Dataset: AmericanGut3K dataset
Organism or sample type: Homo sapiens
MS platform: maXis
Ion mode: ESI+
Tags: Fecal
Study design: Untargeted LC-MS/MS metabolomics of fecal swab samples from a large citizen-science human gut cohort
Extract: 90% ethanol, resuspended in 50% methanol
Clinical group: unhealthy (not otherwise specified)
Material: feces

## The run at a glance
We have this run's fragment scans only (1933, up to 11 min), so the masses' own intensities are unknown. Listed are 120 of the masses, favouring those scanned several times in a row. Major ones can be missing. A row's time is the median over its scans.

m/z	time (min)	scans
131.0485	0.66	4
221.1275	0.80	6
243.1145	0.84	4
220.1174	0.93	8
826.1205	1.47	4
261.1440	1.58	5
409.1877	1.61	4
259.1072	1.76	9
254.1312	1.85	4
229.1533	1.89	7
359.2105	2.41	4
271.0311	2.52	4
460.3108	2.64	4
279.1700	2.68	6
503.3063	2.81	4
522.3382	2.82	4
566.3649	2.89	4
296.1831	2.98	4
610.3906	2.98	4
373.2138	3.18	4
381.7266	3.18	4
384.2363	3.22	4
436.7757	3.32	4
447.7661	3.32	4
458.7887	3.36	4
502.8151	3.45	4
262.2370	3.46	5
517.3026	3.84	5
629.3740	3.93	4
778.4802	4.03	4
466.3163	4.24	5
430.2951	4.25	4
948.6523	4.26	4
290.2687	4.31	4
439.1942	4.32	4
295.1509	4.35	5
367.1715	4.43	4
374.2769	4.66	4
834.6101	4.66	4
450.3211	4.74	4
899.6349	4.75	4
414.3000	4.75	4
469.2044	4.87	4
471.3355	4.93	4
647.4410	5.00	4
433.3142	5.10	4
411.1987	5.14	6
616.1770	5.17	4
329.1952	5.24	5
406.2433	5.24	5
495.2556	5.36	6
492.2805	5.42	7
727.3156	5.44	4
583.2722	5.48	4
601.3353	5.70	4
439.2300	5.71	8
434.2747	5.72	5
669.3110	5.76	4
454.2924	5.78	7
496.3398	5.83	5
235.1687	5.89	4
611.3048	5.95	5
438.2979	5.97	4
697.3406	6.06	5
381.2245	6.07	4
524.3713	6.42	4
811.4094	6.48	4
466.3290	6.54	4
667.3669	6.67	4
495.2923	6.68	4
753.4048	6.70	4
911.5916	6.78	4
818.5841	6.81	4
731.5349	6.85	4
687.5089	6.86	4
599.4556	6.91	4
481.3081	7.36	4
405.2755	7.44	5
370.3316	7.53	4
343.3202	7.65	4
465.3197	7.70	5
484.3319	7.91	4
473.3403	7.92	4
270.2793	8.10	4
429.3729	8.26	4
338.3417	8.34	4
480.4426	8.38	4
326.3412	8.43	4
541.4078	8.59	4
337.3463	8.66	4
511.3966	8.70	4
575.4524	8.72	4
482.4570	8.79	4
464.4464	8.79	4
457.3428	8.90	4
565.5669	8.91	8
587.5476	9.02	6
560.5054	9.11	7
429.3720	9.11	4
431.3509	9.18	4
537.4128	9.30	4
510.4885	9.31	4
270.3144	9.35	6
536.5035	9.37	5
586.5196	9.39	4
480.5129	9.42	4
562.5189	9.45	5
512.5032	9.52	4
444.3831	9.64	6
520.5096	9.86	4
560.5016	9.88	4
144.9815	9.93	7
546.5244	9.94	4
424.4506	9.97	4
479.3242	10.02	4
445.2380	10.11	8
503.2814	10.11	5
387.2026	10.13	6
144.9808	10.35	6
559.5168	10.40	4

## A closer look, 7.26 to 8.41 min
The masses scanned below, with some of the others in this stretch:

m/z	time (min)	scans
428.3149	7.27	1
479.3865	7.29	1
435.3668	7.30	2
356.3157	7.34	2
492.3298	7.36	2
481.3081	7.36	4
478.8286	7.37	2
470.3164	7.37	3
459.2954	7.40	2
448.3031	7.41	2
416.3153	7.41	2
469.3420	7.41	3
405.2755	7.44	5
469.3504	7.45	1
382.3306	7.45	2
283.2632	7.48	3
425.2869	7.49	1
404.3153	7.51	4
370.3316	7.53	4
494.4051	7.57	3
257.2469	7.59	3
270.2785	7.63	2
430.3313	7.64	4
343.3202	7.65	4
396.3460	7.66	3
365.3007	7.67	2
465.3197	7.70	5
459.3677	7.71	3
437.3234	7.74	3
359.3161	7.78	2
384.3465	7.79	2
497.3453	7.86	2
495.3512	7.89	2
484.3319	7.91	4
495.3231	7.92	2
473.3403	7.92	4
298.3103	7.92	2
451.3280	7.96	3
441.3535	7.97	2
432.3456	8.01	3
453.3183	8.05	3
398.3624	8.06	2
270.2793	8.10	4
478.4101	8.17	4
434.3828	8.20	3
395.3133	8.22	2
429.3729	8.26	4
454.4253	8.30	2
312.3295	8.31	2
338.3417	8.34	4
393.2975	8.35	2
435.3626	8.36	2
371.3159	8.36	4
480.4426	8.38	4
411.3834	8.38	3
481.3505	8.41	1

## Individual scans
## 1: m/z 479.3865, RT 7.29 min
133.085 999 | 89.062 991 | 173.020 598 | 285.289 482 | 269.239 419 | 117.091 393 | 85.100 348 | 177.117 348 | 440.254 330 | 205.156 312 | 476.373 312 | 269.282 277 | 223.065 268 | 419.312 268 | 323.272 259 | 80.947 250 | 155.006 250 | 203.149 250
Small ions: 117.091 C6H13O2+, 85.100 C6H13+. No confident formula. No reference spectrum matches.

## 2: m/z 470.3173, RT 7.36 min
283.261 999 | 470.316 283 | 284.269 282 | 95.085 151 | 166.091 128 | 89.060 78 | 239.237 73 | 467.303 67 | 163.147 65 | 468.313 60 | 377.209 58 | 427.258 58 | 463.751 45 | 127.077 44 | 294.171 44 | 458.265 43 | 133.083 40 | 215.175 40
Small ions: 163.147 C12H19+, 95.085 C7H11+, 89.060 C4H9O2+. No confident formula. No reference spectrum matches.

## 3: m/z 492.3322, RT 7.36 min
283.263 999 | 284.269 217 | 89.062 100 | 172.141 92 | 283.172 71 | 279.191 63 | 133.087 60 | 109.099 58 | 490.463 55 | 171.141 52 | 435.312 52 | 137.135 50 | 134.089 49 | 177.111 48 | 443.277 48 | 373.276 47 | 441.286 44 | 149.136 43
Tentative composition C28H46NO6+.
Annotated peaks: 283.263 C18H35O2+; 443.277 C27H39O5+

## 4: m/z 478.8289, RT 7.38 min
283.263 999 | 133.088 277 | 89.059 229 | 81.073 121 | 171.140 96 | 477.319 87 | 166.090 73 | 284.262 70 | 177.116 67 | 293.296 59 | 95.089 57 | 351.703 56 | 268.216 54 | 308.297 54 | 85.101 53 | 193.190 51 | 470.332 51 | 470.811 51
Small ions: 89.059 C4H9O2+, 85.101 C6H13+. No confident formula. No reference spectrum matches.

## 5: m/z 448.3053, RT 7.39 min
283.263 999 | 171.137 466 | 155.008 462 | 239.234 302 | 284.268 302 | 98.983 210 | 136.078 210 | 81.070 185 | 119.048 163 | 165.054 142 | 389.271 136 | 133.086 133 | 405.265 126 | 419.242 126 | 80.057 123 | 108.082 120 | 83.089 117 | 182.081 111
Ion formula C26H42NO5+; adduct and structure open.

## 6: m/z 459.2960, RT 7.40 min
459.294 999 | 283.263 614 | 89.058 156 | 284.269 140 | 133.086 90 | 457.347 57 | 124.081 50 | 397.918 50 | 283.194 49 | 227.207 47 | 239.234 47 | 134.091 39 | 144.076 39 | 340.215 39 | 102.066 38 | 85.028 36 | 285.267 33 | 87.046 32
Tentative composition C24H43O8+. This scan alone may not settle the call.
Annotated peaks: 85.028 C4H5O2+; 133.086 C6H13O3+; 283.263 C18H35O2+; 459.294 C24H43O8+ precursor

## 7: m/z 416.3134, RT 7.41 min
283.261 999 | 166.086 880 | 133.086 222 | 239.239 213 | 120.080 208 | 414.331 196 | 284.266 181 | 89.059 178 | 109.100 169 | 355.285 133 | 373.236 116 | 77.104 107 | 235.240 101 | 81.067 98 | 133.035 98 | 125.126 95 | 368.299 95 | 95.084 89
Likely formula C26H41NO3 ([M+H]+, ion C26H42NO3+). This scan alone may not settle the call.
Annotated peaks: 120.080 C8H10N+; 166.086 C9H12NO2+; 283.261 C18H35O2+; 355.285 C24H37NO+•

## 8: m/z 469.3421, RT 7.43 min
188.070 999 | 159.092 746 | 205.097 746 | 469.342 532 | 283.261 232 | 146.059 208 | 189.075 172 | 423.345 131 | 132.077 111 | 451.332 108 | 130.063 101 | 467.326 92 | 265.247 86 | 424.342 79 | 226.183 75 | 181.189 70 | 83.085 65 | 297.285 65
Probably FA 18:1 amide of tryptophan, C29H44N2O3, as [M+H]+.
Annotated peaks: 83.085 C6H11+; 146.059 C9H8NO+; 159.092 C10H11N2+; 188.070 C11H10NO2+; 205.097 C11H13N2O2+; 451.332 C29H43N2O2+ loss of H2O; 469.342 C29H45N2O3+ precursor

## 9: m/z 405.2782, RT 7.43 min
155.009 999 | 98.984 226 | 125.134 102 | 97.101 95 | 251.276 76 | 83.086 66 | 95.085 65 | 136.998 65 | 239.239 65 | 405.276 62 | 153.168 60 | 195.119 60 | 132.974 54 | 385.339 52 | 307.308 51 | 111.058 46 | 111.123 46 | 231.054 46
Small ions: 97.101 C7H13+, 95.085 C7H11+, 83.086 C6H11+. No confident formula. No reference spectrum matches.

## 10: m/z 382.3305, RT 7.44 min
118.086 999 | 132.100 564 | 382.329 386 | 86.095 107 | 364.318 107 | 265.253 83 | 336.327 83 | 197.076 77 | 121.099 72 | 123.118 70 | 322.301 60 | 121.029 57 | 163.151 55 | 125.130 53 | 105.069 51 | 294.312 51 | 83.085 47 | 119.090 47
Ion formula C23H44NO3+; adduct and structure open. This scan alone may not settle the call.
Annotated peaks: 83.085 C6H11+; 86.095 C5H12N+; 105.069 C8H9+; 118.086 C5H12NO2+; 265.253 C18H33O+; 364.318 C23H42NO2+ loss of H2O; 382.329 C23H44NO3+ precursor

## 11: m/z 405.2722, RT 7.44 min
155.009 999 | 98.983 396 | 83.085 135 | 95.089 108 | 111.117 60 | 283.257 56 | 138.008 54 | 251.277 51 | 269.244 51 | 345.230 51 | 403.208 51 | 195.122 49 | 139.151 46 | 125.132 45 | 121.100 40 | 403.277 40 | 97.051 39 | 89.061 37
Small ions: 111.117 C8H15+, 83.085 C6H11+. No confident formula. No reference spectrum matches.

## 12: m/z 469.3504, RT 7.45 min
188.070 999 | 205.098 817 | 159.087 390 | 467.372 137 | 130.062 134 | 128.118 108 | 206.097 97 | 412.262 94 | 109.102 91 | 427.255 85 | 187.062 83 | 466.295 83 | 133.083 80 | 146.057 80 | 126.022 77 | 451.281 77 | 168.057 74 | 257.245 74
No confident formula. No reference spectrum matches.

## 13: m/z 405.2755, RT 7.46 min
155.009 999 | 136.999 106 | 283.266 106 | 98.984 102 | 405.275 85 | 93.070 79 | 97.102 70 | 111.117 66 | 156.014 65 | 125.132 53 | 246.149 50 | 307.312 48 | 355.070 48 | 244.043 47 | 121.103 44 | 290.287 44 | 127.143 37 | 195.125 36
Tentative composition C21H42O5P+. Some main peaks are unassigned, so the spectrum may be mixed.

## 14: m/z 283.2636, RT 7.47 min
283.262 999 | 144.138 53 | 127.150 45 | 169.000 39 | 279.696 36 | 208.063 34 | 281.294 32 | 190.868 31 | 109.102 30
Ion formula C18H35O2+; adduct and structure open. This scan alone may not settle the call.

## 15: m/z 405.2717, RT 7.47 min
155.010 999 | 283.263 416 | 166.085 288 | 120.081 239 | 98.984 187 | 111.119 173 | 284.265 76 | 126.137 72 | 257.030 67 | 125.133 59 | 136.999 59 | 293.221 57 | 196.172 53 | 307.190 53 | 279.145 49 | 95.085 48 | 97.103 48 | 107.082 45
Small ions: 125.133 C9H17+, 120.081 C8H10N+. No confident formula. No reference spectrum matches.

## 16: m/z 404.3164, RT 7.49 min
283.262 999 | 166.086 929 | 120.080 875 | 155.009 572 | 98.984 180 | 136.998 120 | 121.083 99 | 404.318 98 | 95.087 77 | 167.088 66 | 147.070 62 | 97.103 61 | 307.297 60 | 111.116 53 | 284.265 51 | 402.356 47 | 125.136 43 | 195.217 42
[M+H]+ of C25H41NO3; a weak lead is Phe-C16:0, CCCCCCCCCCCCCCCC(=O)NC(Cc1ccccc1)C(=O)O or something close to it. This scan alone may not settle the call.
Annotated peaks: 111.116 C8H15+; 120.080 C8H10N+; 166.086 C9H12NO2+; 283.262 C18H35O2+; 307.297 C21H39O+ loss of C4H3NO2; 404.318 C25H42NO3+ precursor
Candidates for C25H41NO3 [M+H]+, with the chance of each: Phe-C16:0, CCCCCCCCCCCCCCCC(=O)NC(Cc1ccccc1)C(=O)O: 0.39; not listed: 0.61

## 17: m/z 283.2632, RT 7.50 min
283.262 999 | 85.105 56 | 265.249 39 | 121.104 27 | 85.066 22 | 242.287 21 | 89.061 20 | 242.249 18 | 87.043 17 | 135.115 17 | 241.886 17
Tentative composition C18H35O2+. Possibly formed in the source.

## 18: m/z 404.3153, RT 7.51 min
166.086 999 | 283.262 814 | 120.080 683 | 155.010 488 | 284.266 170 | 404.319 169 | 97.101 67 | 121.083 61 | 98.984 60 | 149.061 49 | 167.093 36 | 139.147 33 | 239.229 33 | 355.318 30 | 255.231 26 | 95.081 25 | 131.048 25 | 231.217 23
[M+H]+ of C25H41NO3; a weak lead is Phe-C16:0, CCCCCCCCCCCCCCCC(=O)NC(Cc1ccccc1)C(=O)O or something close to it. Class: Carboxylic acids and derivatives.
Annotated peaks: 97.101 C7H13+; 120.080 C8H10N+; 166.086 C9H12NO2+; 283.262 C18H35O2+; 404.319 C25H42NO3+ precursor

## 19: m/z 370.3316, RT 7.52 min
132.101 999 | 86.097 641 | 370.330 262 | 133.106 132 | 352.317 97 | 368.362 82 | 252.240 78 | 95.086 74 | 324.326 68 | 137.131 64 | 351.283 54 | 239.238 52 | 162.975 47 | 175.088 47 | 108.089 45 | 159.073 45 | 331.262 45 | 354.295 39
Ion formula C22H44NO3+; adduct and structure open. This scan alone may not settle the call.
Annotated peaks: 86.097 C5H12N+; 132.101 C6H14NO2+; 324.326 C21H42NO+ loss of CH2O2; 370.330 C22H44NO3+ precursor

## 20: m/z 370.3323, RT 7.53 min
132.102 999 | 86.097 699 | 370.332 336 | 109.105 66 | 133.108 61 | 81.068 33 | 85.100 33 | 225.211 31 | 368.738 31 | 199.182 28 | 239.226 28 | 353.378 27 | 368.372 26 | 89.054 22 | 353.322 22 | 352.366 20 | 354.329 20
Ion formula C22H44NO3+; adduct and structure open. This scan alone may not settle the call.
Annotated peaks: 86.097 C5H12N+; 132.102 C6H14NO2+; 370.332 C22H44NO3+ precursor

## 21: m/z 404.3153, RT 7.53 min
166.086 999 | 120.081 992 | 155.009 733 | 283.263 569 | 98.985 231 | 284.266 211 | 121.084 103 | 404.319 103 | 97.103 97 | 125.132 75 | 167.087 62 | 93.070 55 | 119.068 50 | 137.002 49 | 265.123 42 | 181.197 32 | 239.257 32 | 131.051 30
[M+H]+ of C25H41NO3; a weak lead is Phe-C16:0, CCCCCCCCCCCCCCCC(=O)NC(Cc1ccccc1)C(=O)O or something close to it. This scan alone may not settle the call.
Annotated peaks: 93.070 C7H9+; 120.081 C8H10N+; 125.132 C9H17+; 166.086 C9H12NO2+; 283.263 C18H35O2+; 404.319 C25H42NO3+ precursor
Candidates for C25H41NO3 [M+H]+, with the chance of each: Phe-C16:0, CCCCCCCCCCCCCCCC(=O)NC(Cc1ccccc1)C(=O)O: 0.39; not listed: 0.61

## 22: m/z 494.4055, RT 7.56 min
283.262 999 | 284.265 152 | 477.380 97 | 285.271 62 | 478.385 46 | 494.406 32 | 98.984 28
Ion formula C26H56NO7+; adduct and structure open. Some main peaks are unassigned, so the spectrum may be mixed.

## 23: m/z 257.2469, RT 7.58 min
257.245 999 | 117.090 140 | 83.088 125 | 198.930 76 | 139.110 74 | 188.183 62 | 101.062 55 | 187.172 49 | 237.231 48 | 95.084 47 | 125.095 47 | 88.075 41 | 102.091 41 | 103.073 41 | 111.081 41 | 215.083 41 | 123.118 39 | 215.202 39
Likely formula C16H32O2 ([M+H]+, ion C16H33O2+).

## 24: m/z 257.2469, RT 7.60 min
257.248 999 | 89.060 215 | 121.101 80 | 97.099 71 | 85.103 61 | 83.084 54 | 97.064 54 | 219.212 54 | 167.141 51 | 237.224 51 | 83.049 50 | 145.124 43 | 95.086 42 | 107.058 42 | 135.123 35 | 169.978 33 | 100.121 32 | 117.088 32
Likely formula C16H32O2 ([M+H]+, ion C16H33O2+).

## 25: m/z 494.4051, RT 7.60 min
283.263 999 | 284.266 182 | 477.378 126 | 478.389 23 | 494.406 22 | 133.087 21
Ion formula C26H56NO7+; adduct and structure open. Some main peaks are unassigned, so the spectrum may be mixed.

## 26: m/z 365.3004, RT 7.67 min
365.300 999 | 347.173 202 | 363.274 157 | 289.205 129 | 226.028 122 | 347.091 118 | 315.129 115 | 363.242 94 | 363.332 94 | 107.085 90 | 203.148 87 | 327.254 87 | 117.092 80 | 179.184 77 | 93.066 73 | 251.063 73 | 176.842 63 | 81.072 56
Ion formula C21H42NaO3+; adduct and structure open. This ion alone may not settle the call.

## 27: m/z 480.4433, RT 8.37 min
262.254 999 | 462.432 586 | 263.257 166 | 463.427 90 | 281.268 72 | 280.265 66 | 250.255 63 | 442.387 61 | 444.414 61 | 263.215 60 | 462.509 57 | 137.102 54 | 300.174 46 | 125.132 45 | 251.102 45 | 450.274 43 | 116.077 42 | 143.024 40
Ion formula C30H58NO3+; adduct and structure open. This scan alone may not settle the call.

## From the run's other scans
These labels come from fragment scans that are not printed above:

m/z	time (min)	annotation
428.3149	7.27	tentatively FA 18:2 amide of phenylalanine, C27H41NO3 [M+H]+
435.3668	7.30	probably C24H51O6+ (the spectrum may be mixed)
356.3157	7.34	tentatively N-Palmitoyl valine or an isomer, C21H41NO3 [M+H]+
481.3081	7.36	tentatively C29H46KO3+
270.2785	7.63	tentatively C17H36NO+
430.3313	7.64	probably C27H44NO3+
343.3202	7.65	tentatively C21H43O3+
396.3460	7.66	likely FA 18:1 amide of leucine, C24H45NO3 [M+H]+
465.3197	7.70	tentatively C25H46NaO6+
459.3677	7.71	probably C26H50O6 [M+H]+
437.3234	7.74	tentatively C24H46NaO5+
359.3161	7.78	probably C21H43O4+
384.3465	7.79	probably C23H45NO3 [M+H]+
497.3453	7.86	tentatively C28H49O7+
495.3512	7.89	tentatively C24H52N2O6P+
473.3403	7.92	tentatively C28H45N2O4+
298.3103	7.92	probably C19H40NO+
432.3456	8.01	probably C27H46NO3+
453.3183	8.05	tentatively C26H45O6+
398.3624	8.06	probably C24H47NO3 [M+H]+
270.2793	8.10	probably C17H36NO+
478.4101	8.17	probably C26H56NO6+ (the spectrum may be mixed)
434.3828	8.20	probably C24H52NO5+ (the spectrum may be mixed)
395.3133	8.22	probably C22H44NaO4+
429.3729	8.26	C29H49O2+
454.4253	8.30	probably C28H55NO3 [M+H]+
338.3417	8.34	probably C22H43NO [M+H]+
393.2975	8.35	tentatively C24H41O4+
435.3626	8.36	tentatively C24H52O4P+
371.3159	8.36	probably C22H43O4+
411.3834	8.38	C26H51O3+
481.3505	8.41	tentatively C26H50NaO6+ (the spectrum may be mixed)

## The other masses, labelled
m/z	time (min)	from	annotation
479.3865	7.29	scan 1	not assigned
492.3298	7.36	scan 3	tentatively C28H46NO6+
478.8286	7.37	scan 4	not assigned
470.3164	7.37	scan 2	not assigned
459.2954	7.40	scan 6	tentatively C24H43O8+
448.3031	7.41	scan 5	probably C26H42NO5+
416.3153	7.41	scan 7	probably C26H41NO3 [M+H]+
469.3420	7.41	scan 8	likely FA 18:1 amide of tryptophan, C29H44N2O3 [M+H]+
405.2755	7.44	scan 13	tentatively C21H42O5P+ (the spectrum may be mixed)
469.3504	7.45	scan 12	not assigned
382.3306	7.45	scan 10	probably C23H44NO3+
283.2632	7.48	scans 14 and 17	probably C18H35O2+
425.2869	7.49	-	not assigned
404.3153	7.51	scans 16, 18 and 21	tentatively Phe-C16:0 or an isomer, C25H41NO3 [M+H]+
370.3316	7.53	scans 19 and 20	probably C22H44NO3+
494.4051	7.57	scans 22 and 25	probably C26H56NO7+ (the spectrum may be mixed)
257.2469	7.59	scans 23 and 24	probably C16H32O2 [M+H]+
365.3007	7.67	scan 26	probably C21H42NaO3+
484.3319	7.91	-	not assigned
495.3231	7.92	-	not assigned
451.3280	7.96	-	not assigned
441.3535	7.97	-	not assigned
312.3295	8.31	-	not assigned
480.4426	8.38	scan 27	probably C30H58NO3+